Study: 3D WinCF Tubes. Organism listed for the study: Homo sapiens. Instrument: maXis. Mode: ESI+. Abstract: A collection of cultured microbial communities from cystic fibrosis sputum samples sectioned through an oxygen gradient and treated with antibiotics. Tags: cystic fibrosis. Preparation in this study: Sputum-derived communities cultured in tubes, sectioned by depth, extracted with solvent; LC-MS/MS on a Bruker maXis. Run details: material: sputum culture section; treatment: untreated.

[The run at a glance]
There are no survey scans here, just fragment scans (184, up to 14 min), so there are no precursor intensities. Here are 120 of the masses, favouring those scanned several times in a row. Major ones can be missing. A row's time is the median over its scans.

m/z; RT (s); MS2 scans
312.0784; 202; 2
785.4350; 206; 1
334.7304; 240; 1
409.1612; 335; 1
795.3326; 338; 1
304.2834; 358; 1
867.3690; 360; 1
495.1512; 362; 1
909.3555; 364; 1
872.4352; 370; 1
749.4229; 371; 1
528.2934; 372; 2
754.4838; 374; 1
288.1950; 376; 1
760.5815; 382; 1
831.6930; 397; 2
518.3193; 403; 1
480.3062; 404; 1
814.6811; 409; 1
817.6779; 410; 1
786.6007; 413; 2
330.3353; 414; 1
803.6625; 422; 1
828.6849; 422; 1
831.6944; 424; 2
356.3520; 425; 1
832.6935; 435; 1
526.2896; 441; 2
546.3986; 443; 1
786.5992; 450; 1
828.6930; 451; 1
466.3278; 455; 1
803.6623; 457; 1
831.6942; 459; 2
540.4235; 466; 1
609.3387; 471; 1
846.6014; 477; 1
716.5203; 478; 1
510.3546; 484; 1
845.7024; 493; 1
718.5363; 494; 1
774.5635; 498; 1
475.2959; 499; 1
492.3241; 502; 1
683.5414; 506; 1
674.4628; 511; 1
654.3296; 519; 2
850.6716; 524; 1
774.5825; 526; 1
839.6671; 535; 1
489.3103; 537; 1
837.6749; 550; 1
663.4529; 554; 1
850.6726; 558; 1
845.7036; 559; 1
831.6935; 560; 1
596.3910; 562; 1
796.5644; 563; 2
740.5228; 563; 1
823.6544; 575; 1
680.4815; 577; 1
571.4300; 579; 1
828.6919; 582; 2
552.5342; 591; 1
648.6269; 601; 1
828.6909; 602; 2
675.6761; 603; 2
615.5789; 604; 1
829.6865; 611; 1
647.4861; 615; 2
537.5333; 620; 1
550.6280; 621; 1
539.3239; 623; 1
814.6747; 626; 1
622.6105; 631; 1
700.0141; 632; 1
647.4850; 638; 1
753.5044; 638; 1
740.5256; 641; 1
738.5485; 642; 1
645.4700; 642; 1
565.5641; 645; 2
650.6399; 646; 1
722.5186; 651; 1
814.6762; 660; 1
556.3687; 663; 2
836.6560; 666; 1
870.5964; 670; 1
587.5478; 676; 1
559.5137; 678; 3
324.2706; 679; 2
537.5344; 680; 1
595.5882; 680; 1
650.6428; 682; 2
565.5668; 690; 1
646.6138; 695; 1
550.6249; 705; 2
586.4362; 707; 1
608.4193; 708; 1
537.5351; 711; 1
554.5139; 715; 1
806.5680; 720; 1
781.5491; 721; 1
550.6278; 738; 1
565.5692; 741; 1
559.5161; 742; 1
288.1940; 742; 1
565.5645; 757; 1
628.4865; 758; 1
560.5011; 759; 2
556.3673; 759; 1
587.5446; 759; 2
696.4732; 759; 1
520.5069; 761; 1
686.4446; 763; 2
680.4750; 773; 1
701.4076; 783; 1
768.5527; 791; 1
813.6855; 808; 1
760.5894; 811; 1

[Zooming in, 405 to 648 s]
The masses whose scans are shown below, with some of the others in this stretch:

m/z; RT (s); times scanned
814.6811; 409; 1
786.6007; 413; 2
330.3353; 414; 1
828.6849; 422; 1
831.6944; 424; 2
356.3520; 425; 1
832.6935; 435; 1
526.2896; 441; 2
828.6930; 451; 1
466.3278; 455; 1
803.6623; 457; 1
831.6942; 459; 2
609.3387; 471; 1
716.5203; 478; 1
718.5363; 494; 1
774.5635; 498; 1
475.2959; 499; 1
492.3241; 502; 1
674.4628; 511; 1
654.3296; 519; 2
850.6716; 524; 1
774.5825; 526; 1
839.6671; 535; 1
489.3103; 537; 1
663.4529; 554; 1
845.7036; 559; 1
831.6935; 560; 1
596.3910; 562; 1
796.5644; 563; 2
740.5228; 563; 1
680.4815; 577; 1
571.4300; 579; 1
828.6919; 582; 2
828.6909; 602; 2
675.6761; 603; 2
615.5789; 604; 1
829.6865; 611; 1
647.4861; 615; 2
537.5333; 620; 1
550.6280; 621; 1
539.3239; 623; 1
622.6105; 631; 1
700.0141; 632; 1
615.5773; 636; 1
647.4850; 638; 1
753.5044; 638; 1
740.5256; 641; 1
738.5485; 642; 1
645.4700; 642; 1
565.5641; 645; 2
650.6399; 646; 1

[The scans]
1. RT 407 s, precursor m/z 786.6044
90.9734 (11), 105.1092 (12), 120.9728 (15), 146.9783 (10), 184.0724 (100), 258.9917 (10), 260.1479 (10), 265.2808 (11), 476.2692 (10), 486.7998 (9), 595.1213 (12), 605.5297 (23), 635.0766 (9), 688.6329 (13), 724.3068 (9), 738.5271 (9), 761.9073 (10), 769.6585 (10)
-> The ion is C44H85NO8P+. Likely class: Glycerophospholipids. This scan alone may not settle the call.
Annotated peaks: 260.1479 C12H22NO5+

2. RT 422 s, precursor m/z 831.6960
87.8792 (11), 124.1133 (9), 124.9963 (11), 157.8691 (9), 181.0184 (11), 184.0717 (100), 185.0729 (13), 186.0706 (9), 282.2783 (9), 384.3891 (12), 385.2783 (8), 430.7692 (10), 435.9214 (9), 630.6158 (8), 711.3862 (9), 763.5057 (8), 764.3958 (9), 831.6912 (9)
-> A weak lead: SM 42:1;O3, C47H95N2O7P, [M+H]+.
Annotated peaks: 831.6912 C47H96N2O7P+ precursor | 630.6158 C42H80NO2+ | 282.2783 C18H36NO+

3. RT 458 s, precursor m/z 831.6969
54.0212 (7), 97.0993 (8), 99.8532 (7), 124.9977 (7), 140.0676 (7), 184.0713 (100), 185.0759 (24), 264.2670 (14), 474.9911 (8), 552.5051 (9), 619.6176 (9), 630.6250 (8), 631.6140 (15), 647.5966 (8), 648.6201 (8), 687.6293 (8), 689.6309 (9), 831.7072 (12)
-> Tentative composition C47H96N2O7P+.
Annotated peaks: 619.6176 C45H79+ | 264.2670 C18H34N+ | 124.9977 C4HN2O3+

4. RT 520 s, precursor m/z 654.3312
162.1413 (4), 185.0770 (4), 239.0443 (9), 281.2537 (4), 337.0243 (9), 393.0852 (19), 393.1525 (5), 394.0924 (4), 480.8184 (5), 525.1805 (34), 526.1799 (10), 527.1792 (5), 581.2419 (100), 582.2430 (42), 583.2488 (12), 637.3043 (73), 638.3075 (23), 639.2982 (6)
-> Tentative composition C33H54NO8P2+. This spectrum alone may not be enough to confirm it.
Chance of each structure for C33H50O8P2 [M+NH4]+: CC(C)(C)c1ccc(OP2(=O)OCC3(CO2)COP(=O)(Oc2ccc(C(C)(C)C)cc2C(C)(C)C)OC3)c(C(C)(C)C)c1 (0.34) | other (0.66)
Annotated peaks: 637.3043 C33H51O8P2+ loss of NH3 | 581.2419 C29H43O8P2+ loss of C4H11N | 525.1805 C25H35O8P2+ loss of C8H19N | 393.0852 C15H23O8P2+

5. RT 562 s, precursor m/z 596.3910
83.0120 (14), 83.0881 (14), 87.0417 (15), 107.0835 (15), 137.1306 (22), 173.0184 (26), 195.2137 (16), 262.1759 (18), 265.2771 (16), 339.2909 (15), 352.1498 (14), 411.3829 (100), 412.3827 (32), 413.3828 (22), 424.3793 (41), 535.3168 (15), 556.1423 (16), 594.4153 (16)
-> Probably LPS 23:0, C29H58NO9P, as [M+H]+. This scan alone may not settle the call.
Annotated peaks: 424.3793 C26H50NO3+ loss of C3H9O6P | 411.3829 C26H51O3+ loss of C3H8NO6P | 352.1498 C14H27NO7P+ | 339.2909 C21H39O3+ | 137.1306 C10H17+ | 83.0120 C4H3O2+

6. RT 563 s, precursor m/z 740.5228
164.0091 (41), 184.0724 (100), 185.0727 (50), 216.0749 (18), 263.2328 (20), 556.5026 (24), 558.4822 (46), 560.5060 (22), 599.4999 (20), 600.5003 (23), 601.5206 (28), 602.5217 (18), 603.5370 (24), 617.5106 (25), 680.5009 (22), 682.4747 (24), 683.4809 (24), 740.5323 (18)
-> Tentative composition C41H75NO8P+. Likely class: Glycerophospholipids.
Annotated peaks: 682.4747 C38H69NO7P+ loss of C3H6O | 680.5009 C39H71NO6P+ loss of C2H4O2 | 617.5106 C39H69O5+ loss of C2H6NO3P | 603.5370 C39H71O4+ loss of C2H4NO4P | 601.5206 C39H69O4+ loss of C2H6NO4P | 599.4999 C39H67O4+ loss of C2H8NO4P | 164.0091 C4H7NO4P+

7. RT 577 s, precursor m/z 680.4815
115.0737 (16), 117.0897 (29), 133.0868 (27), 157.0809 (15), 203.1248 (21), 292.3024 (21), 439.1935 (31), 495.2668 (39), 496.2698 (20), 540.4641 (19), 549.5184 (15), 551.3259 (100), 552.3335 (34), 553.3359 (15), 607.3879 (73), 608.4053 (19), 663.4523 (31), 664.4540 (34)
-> [M+NH4]+ of C42H63O4P, probably Tris(2,4-di-tert-butylphenyl)phosphate, CC(C)(C)c1ccc(OP(=O)(Oc2ccc(C(C)(C)C)cc2C(C)(C)C)Oc2ccc(C(C)(C)C)cc2C(C)(C)C)c(C(C)(C)C)c1. Likely class: Organic phosphoric acids and derivatives. This scan alone may not settle the call.
Chance of each structure for C42H63O4P [M+NH4]+: Tris(2,4-di-tert-butylphenyl)phosphate, CC(C)(C)c1ccc(OP(=O)(Oc2ccc(C(C)(C)C)cc2C(C)(C)C)Oc2ccc(C(C)(C)C)cc2C(C)(C)C)c(C(C)(C)C)c1 (0.73) | other (0.27)
Annotated peaks: 663.4523 C42H64O4P+ loss of NH3 | 607.3879 C38H56O4P+ loss of C4H11N | 551.3259 C34H48O4P+ loss of C8H19N | 495.2668 C30H40O4P+ loss of C12H27N

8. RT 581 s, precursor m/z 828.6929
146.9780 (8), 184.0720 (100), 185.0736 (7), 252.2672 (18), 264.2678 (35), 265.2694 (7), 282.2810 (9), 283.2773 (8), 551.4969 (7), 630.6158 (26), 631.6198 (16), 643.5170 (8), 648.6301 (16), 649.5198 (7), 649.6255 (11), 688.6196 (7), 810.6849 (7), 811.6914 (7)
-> Precursor loses C6H12O6 to 648.6301.

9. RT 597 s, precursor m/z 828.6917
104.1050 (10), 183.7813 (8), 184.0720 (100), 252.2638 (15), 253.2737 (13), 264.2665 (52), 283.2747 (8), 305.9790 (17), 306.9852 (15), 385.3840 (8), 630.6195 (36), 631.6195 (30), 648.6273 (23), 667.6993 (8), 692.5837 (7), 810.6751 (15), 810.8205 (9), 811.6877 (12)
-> Precursor loses H2O to 810.6751, C6H12O6 to 648.6273.

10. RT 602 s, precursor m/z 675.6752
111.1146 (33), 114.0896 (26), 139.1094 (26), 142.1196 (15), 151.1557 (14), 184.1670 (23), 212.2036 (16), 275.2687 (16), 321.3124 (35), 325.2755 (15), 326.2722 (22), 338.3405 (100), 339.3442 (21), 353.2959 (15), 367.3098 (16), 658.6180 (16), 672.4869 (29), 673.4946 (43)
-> Tentative composition C44H87N2O2+. This scan alone may not settle the call.

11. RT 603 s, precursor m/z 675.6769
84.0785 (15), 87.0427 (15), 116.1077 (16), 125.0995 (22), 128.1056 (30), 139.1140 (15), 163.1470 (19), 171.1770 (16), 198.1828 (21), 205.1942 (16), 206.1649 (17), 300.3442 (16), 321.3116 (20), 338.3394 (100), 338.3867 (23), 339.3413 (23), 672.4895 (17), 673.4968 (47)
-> Possibly a dimer of the ion at 338.3394. By mass alone: 116.1077 C6H14NO+, 87.0427 C4H7O2+.

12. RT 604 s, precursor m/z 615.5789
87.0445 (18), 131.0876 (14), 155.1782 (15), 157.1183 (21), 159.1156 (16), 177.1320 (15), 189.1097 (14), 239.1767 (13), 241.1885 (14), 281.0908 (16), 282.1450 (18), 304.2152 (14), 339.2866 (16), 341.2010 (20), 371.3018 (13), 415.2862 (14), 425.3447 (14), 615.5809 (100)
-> Tentative composition C38H76N2NaO2+. Another ion of the same compound would help confirm this.

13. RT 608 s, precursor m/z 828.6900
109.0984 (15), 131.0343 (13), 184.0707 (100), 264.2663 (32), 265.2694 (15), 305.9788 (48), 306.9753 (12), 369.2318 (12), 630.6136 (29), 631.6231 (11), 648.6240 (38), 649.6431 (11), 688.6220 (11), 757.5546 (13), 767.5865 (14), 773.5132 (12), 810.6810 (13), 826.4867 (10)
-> Precursor loses H2O to 810.6810, C6H12O6 to 648.6240.

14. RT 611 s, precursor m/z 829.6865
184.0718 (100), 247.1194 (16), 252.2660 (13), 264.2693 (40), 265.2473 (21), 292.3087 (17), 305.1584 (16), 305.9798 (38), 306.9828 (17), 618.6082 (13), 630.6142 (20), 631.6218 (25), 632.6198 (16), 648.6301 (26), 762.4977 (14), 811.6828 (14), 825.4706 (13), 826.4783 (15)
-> Tentative composition C47H94N2O7P+. This scan alone may not settle the call.
Annotated peaks: 648.6301 C42H82NO3+ loss of C5H12NO4P | 630.6142 C42H80NO2+ loss of C5H14NO5P | 264.2693 C18H34N+ | 252.2660 C17H34N+ | 247.1194 C10H20N2O3P+

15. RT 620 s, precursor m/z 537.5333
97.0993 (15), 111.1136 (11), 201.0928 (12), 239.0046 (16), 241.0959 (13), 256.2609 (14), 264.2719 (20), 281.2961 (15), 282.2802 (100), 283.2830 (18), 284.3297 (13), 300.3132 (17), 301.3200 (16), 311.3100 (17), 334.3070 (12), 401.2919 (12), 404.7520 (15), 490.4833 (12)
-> The ion is C34H69N2O2+. This scan alone may not settle the call.

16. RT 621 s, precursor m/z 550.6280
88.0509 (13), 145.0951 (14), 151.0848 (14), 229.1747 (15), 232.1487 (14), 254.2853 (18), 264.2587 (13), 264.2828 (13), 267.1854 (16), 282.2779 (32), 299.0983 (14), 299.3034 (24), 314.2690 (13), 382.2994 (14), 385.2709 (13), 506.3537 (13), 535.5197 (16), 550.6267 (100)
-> Tentative composition C38H80N+. Some main peaks are unassigned, so the spectrum may be mixed.

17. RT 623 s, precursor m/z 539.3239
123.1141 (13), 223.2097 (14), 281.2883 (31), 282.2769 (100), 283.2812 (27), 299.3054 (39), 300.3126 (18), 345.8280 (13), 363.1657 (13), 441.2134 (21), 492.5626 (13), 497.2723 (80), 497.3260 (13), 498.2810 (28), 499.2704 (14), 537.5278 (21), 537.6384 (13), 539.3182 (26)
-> Tentative composition C31H49NaO4P+. Another ion of the same compound would help confirm this. Some main peaks are unassigned, so the spectrum may be mixed.

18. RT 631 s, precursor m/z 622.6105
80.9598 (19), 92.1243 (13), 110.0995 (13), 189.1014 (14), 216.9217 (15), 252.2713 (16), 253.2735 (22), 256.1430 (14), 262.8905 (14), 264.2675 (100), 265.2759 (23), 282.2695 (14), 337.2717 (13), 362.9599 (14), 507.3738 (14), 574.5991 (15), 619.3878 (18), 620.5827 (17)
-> A weak lead: Cer 40:1;O2, C40H79NO3, [M+H]+. Some main peaks are unassigned, so the spectrum may be mixed.

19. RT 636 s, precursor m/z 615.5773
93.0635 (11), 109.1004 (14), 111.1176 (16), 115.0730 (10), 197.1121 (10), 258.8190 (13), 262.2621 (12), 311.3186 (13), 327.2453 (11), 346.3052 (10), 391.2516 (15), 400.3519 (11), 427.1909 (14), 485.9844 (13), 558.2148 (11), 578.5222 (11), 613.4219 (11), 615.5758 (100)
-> Tentative composition C38H76N2NaO2+. Another ion of the same compound would help confirm this.

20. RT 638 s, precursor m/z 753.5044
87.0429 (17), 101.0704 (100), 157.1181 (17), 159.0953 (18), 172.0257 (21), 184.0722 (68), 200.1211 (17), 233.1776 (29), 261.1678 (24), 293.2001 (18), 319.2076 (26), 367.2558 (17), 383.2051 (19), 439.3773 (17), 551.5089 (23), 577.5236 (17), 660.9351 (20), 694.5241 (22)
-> By mass alone: 101.0704 C4H9N2O+, 87.0429 C4H7O2+.

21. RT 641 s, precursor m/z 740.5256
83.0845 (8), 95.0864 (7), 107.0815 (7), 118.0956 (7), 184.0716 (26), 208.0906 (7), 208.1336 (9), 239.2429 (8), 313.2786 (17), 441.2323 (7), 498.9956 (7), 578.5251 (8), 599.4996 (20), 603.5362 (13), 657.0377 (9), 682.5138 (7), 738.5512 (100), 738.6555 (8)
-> Tentative composition C41H75NO8P+.

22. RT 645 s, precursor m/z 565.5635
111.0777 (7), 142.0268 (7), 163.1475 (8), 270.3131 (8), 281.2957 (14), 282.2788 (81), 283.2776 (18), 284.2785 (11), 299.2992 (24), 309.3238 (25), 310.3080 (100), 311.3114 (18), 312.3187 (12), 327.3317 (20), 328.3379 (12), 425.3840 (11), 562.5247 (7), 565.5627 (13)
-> [M+H]+ of C36H72N2O2; probably N-[2-(hexadecanoylamino)ethyl]octadecanamide, CCCCCCCCCCCCCCCCCC(=O)NCCNC(=O)CCCCCCCCCCCCCCC or a near isomer. Likely class: Fatty Acyls. This scan alone may not settle the call.
Annotated peaks: 565.5627 C36H73N2O2+ precursor | 310.3080 C20H40NO+ | 309.3238 C20H41N2+ | 282.2788 C18H36NO+ | 281.2957 C18H37N2+ | 270.3131 C18H40N+ | 163.1475 C12H19+

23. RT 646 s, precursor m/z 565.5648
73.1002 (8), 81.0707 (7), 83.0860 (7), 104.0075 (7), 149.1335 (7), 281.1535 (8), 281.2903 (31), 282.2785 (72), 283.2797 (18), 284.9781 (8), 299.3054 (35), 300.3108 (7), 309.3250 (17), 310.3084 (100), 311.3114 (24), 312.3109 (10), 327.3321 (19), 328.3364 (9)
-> Tentatively N-[2-(hexadecanoylamino)ethyl]octadecanamide, CCCCCCCCCCCCCCCCCC(=O)NCCNC(=O)CCCCCCCCCCCCCCC or a related isomer (C36H72N2O2, [M+H]+).
Annotated peaks: 310.3084 C20H40NO+ | 309.3250 C20H41N2+ | 299.3054 C18H39N2O+ | 282.2785 C18H36NO+ | 83.0860 C6H11+ | 81.0707 C6H9+ | 73.1002 C5H13+

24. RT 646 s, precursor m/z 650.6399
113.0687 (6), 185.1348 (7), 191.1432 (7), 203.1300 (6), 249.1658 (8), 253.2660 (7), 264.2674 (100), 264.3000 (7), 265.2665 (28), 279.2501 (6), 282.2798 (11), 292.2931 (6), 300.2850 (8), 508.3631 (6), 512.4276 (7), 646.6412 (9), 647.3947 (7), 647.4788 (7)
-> Probably Cer 42:1;O2, C42H83NO3, as [M+H]+.
Annotated peaks: 282.2798 C18H36NO+ | 264.2674 C18H34N+ | 191.1432 C13H19O+

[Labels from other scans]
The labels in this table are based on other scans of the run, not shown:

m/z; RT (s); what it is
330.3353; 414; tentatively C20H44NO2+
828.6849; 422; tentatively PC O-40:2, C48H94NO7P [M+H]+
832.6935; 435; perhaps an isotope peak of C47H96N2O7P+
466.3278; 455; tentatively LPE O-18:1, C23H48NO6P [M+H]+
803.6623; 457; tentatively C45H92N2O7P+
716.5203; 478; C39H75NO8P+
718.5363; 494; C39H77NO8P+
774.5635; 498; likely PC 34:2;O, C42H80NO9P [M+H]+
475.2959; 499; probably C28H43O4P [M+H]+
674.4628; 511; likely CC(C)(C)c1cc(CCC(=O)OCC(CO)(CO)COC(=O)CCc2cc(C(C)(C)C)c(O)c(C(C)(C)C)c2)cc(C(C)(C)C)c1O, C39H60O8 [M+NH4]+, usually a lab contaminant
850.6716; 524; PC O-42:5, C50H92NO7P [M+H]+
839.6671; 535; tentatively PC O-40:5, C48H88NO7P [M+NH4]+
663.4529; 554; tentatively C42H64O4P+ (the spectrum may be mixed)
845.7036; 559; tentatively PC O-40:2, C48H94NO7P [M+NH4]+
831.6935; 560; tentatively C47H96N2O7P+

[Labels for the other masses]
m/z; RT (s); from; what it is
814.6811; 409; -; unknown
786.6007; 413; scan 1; probably C44H85NO8P+
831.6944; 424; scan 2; tentatively SM 42:1;O3, C47H95N2O7P [M+H]+
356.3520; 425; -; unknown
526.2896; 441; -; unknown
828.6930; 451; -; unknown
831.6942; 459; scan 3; tentatively C47H96N2O7P+
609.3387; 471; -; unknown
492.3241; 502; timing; probably [M+NH4]+ of the molecule that gives 475.2959 (C28H43O4P)
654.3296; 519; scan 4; tentatively C33H54NO8P2+
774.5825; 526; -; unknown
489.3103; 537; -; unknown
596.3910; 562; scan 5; likely LPS 23:0, C29H58NO9P [M+H]+
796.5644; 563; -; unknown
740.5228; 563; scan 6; tentatively C41H75NO8P+
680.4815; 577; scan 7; likely Tris(2,4-di-tert-butylphenyl)phosphate, C42H63O4P [M+NH4]+, usually a lab contaminant
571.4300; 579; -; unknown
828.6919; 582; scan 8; unknown
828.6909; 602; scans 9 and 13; unknown
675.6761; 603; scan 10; tentatively C44H87N2O2+
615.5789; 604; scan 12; tentatively C38H76N2NaO2+
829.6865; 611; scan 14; tentatively C47H94N2O7P+
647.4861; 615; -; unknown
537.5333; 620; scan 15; probably C34H69N2O2+
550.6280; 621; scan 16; tentatively C38H80N+ (the spectrum may be mixed)
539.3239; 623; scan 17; tentatively C31H49NaO4P+ (the spectrum may be mixed)
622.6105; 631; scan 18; tentatively Cer 40:1;O2, C40H79NO3 [M+H]+ (the spectrum may be mixed)
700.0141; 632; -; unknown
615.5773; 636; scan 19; tentatively C38H76N2NaO2+
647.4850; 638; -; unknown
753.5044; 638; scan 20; unknown
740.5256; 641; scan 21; tentatively C41H75NO8P+
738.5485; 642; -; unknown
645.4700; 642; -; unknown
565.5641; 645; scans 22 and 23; likely N-[2-(hexadecanoylamino)ethyl]octadecanamide or an isomer, C36H72N2O2 [M+H]+, usually a lab contaminant
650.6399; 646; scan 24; likely Cer 42:1;O2, C42H83NO3 [M+H]+

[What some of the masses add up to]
- At 499 s, 2 masses probably come from one molecule, C28H43O4P: 475.2959 [M+H]+ and 492.3241 [M+NH4]+.